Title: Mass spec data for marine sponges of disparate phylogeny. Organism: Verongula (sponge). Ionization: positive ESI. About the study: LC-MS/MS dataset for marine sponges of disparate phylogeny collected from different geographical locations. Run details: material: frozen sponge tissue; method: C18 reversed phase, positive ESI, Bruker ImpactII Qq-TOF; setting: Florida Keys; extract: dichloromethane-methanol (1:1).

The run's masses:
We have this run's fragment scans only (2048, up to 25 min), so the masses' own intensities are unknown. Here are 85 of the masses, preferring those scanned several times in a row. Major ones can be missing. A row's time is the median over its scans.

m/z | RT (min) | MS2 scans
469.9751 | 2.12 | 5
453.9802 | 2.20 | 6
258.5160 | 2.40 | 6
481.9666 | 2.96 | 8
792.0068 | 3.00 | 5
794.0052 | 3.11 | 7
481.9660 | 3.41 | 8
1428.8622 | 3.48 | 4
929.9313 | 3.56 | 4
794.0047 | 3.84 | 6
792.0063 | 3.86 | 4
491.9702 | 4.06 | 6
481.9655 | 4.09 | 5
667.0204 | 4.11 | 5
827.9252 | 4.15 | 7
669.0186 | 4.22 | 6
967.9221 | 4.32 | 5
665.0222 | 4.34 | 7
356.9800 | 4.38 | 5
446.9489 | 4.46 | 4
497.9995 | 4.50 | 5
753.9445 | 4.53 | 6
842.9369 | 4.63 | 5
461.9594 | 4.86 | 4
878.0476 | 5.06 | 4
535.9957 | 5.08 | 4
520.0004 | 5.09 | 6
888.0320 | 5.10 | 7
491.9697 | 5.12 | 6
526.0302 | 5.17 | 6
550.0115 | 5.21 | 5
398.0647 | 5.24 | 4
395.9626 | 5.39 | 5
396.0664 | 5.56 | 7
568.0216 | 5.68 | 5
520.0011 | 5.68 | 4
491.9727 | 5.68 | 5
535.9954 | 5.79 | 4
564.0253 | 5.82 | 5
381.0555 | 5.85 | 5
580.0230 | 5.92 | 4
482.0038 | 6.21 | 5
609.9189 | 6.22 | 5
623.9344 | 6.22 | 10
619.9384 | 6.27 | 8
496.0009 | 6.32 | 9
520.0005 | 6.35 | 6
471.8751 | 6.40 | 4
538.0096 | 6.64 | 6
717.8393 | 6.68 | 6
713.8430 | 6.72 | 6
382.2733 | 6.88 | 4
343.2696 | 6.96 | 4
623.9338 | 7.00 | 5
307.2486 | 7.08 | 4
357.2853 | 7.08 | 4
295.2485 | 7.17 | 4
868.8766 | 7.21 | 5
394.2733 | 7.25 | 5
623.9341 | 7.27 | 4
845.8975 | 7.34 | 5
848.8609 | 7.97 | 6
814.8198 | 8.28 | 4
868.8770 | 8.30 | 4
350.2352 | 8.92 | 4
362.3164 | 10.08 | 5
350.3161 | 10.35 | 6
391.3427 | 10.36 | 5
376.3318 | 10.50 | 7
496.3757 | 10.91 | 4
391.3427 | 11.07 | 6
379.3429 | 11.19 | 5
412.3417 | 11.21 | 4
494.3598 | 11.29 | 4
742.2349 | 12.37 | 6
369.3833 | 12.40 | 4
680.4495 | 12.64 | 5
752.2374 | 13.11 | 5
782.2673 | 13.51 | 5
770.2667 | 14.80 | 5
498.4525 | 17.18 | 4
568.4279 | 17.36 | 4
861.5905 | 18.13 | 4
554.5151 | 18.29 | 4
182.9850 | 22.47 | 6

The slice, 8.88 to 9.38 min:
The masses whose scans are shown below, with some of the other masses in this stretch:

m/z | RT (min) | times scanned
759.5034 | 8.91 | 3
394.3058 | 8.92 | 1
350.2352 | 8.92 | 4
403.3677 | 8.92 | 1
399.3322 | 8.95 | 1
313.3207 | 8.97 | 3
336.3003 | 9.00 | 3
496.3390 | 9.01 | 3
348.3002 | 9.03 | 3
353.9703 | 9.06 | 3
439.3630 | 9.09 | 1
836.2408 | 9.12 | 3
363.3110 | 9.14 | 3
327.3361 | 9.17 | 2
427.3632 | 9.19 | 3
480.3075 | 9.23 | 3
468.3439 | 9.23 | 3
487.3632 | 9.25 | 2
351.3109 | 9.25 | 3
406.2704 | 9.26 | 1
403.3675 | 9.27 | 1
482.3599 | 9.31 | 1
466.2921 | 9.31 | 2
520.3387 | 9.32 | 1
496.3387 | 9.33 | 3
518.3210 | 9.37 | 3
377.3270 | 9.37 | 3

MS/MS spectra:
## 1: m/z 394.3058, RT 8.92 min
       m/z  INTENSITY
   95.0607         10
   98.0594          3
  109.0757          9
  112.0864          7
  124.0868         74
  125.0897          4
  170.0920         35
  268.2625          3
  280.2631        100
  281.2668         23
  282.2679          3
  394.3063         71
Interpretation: C22H40N3O3+; most likely C22H39N3O3 as [M+H]+. No structure assigned. Confidence 0.89. Class: Carboxylic acids and derivatives. This scan alone may not settle the call.
Peak assignments: 394.3063: C22H40N3O3+ precursor; 280.2631: C18H34NO+ loss of C4H6N2O2; 170.0920: C7H12N3O2+; 124.0868: C6H10N3+; 112.0864: C5H10N3+; 109.0757: C6H9N2+; 95.0607: C5H7N2+
Possible structures for C22H39N3O3 [M+H]+ (probability): 15% CCCCCCCCCCCCCCC(=O)NC(Cc1cncn1C)C(=O)O (in silico); 85% other

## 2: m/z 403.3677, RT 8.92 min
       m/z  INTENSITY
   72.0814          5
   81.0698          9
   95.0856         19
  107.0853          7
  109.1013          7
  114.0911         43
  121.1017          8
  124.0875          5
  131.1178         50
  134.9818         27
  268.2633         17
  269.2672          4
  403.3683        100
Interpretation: Ion formula probably C26H47N2O+. Confidence 0.71.
Peak assignments: 403.3683: C26H47N2O+ precursor; 268.2633: C17H34NO+ loss of C9H13N; 131.1178: C6H15N2O+; 121.1017: C9H13+; 114.0911: C6H12NO+; 109.1013: C8H13+; 107.0853: C8H11+; 95.0856: C7H11+; 81.0698: C6H9+; 72.0814: C4H10N+
Possible structures for C26H46N2O [M+H]+ (probability): 22% Cyclovirobuxine D, CNC(C)C1C(O)CC2(C)C3CCC4C(C)(C)C(NC)CCC45CC35CCC12C; 78% other

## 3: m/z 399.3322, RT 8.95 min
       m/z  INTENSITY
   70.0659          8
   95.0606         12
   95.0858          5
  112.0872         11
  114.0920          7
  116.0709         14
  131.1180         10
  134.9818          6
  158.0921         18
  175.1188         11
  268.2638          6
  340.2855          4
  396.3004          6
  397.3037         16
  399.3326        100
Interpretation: C21H43N4O3+; most likely C21H42N4O3 as [M+H]+. No structure assigned. Confidence 0.96. Class: Carboxylic acids and derivatives.
Peak assignments: 399.3326: C21H43N4O3+ precursor; 340.2855: C20H38NO3+ loss of CH5N3; 268.2638: C17H34NO+ loss of C4H9N3O2; 175.1188: C6H15N4O2+; 158.0921: C6H12N3O2+; 131.1180: C6H15N2O+; 116.0709: C5H10NO2+; 114.0920: C6H12NO+; 112.0872: C5H10N3+; 95.0858: C7H11+; 95.0606: C5H7N2+; 70.0659: C4H8N+

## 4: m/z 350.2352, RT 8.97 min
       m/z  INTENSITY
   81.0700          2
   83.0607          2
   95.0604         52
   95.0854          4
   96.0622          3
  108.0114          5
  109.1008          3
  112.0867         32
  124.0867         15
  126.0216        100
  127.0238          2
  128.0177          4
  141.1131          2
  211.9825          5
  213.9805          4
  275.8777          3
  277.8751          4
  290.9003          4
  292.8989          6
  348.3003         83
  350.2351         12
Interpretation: C17H36NO4S+; most likely C17H35NO4S as [M+H]+. No structure assigned. Much of the strong signal is not assigned to this ion.

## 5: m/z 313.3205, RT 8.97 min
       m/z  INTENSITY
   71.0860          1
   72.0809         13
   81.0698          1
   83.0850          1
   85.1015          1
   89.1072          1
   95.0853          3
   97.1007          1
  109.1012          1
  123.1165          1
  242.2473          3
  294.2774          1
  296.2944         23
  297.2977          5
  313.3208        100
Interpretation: C19H41N2O+; most likely C19H40N2O as [M+H]+. No structure assigned. Confidence 0.98.
Peak assignments: 313.3208: C19H41N2O+ precursor; 296.2944: C19H38NO+ loss of NH3; 242.2473: C15H32NO+ loss of C4H9N; 109.1012: C8H13+; 95.0853: C7H11+; 85.1015: C6H13+; 81.0698: C6H9+; 72.0809: C4H10N+; 71.0860: C5H11+

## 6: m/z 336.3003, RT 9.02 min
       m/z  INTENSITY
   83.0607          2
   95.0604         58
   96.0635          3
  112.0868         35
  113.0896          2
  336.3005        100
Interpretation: C20H38N3O+; most likely C20H37N3O as [M+H]+. No structure assigned. Confidence 1.00. Class: Fatty Acyls.
Peak assignments: 336.3005: C20H38N3O+ precursor; 112.0868: C5H10N3+; 95.0604: C5H7N2+

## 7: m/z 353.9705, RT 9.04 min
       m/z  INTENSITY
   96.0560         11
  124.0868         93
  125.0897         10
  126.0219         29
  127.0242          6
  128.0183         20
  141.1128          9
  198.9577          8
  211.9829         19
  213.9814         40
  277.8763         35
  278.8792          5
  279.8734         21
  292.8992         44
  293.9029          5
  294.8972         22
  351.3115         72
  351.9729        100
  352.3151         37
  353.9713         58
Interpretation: Reads as inorganic or metal-containing ion. Confidence 0.80.

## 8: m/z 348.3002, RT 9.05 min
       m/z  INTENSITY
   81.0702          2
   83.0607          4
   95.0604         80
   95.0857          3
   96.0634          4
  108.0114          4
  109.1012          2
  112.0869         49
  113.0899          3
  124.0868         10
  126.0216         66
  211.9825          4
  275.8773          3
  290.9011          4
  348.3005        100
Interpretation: The ion is C21H38N3O+. Confidence 1.00. Class: Fatty Acyls.
Peak assignments: 348.3005: C21H38N3O+ precursor; 124.0868: C6H10N3+; 112.0869: C5H10N3+; 95.0857: C7H11+; 95.0604: C5H7N2+; 83.0607: C4H7N2+

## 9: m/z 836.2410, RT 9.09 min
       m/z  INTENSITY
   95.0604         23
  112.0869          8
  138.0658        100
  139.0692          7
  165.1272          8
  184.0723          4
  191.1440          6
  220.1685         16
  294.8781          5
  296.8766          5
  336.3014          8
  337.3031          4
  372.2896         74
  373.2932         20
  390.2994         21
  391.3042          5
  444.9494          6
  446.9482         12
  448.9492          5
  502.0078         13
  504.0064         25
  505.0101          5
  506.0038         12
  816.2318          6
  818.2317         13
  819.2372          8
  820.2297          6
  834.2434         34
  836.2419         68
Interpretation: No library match. Formula: undetermined. Mass differences fit H2O to 818.2317. Low-mass fragments fit 138.0658 C6H8N3O+, 112.0869 C5H10N3+, 95.0604 C5H7N2+.

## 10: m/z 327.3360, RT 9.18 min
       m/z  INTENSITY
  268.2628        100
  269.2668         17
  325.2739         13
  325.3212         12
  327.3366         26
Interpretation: C20H43N2O+; most likely C20H43N2O as [M]+. No structure assigned. Confidence 0.74.
Peak assignments: 327.3366: C20H43N2O+ precursor; 268.2628: C17H34NO+ loss of C3H9N
Possible structures for C20H43N2O [M]+ (probability): 22% trimethyl-[3-(tetradecanoylamino)propyl]azanium, CCCCCCCCCCCCCC(=O)NCCC[N+](C)(C)C; 4% CCCCCCCCCCCCCNC(=O)CCC[N+](C)(C)C (in silico); 74% other

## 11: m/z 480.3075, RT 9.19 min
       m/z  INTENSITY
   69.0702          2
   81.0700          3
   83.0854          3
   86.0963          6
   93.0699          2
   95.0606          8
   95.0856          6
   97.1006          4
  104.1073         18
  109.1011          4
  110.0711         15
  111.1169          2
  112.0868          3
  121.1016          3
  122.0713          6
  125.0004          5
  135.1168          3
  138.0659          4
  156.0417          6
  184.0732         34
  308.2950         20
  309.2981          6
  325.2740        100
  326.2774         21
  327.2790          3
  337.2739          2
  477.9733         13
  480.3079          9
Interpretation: [M+H]+ of LPC 15:1, C23H46NO7P (rule-based lipid annotation).
Peak assignments: 480.3079: C23H47NO7P+ precursor; 325.2740: C20H37O3+ loss of C3H10NO4P; 308.2950: C20H38NO+ loss of C3H9O6P; 184.0732: C5H15NO4P+; 156.0417: C3H11NO4P+; 125.0004: C2H6O4P+; 104.1073: C5H14NO+; 95.0856: C7H11+; 86.0963: C5H12N+

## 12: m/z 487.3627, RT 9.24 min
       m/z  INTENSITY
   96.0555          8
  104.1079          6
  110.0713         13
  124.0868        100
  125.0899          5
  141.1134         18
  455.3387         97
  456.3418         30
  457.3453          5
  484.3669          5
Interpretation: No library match. Formula: undetermined. Mass differences fit CH4O to 455.3387. Low-mass fragments fit 141.1134 C6H13N4+, 124.0868 C6H10N3+, 110.0713 C5H8N3+, 104.1079 C5H14NO+, 96.0555 C4H6N3+.

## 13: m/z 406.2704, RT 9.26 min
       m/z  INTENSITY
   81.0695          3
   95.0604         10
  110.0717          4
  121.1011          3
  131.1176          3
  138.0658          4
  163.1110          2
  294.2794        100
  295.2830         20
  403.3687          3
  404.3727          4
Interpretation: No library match. Ranked ion formulas (unconfirmed): C22H36N3O4+, score 0.28. Low-mass fragments fit 95.0604 C5H7N2+.

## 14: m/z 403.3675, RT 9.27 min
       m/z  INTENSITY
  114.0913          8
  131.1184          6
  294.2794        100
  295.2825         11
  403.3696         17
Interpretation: The ion is C26H47N2O+. Confidence 1.00.
Peak assignments: 403.3696: C26H47N2O+ precursor; 294.2794: C19H36NO+ loss of C7H11N; 131.1184: C6H15N2O+; 114.0913: C6H12NO+
Possible structures for C26H46N2O [M+H]+ (probability): 26% Cyclovirobuxine D, CNC(C)C1C(O)CC2(C)C3CCC4C(C)(C)C(NC)CCC45CC35CCC12C; 74% other

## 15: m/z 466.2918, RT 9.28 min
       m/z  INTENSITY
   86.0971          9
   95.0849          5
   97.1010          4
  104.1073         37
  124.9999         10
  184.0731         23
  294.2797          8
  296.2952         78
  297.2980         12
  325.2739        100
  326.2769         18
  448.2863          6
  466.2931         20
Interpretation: The ion is C22H45NO7P+. Confidence 1.00. Class: Glycerophospholipids.
Peak assignments: 466.2931: C22H45NO7P+ precursor; 325.2739: C20H37O3+ loss of C2H8NO4P; 296.2952: C19H38NO+ loss of C3H7O6P; 294.2797: C19H36NO+ loss of C3H9O6P; 184.0731: C5H15NO4P+; 124.9999: C2H6O4P+; 104.1073: C5H14NO+; 97.1010: C7H13+; 95.0849: C7H11+; 86.0971: C5H12N+

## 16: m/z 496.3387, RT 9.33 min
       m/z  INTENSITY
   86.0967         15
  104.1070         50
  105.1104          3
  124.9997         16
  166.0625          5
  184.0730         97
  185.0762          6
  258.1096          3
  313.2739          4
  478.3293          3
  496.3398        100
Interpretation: lysophosphatidylcholine; LPC 16:0; C24H50NO7P; [M+H]+.
Peak assignments: 496.3398: C24H51NO7P+ precursor; 313.2739: C19H37O3+ loss of C5H14NO4P; 184.0730: C5H15NO4P+; 166.0625: C5H13NO3P+; 124.9997: C2H6O4P+; 104.1070: C5H14NO+; 86.0967: C5H12N+

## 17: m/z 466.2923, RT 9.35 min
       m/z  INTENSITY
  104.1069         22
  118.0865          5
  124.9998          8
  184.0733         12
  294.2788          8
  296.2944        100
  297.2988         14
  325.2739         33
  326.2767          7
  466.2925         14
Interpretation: The ion is C22H45NO7P+. Confidence 0.99. Class: Glycerophospholipids.
Peak assignments: 466.2925: C22H45NO7P+ precursor; 325.2739: C20H37O3+ loss of C2H8NO4P; 296.2944: C19H38NO+ loss of C3H7O6P; 294.2788: C19H36NO+ loss of C3H9O6P; 184.0733: C5H15NO4P+; 124.9998: C2H6O4P+; 118.0865: C5H12NO2+; 104.1069: C5H14NO+

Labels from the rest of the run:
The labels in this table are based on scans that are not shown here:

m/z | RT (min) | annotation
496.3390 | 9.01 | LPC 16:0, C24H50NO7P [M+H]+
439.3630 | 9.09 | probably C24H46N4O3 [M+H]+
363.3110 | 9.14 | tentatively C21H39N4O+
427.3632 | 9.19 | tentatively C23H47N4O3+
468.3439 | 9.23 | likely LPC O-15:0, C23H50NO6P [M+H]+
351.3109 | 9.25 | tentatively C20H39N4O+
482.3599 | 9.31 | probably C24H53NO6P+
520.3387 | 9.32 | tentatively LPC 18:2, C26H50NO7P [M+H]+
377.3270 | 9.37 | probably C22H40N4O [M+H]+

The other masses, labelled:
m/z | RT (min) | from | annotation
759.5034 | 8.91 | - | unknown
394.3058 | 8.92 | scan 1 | probably C22H39N3O3 [M+H]+
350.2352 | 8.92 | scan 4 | probably C17H35NO4S [M+H]+ (the spectrum may be mixed)
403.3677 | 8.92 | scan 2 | tentatively C26H47N2O+
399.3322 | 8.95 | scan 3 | probably C21H42N4O3 [M+H]+
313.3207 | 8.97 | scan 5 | probably C19H40N2O [M+H]+
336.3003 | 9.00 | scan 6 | probably C20H37N3O [M+H]+
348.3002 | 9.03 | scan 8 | C21H38N3O+
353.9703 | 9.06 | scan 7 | probably an inorganic or metal-containing ion
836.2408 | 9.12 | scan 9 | unknown
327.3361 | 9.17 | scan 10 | probably C20H43N2O [M]+
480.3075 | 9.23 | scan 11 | LPC 15:1, C23H46NO7P [M+H]+
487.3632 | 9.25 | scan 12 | unknown
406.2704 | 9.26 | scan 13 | unknown
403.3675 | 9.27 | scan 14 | C26H47N2O+
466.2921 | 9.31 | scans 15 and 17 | C22H45NO7P+
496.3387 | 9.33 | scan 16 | LPC 16:0, C24H50NO7P [M+H]+
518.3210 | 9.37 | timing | probably [M+Na]+ of the molecule that gives 496.3387 (LPC 16:0)

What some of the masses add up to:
- At 9.33 min, 2 masses probably come from one molecule, LPC 16:0 (C24H50NO7P): 496.3387 [M+H]+ and 518.3210 [M+Na]+.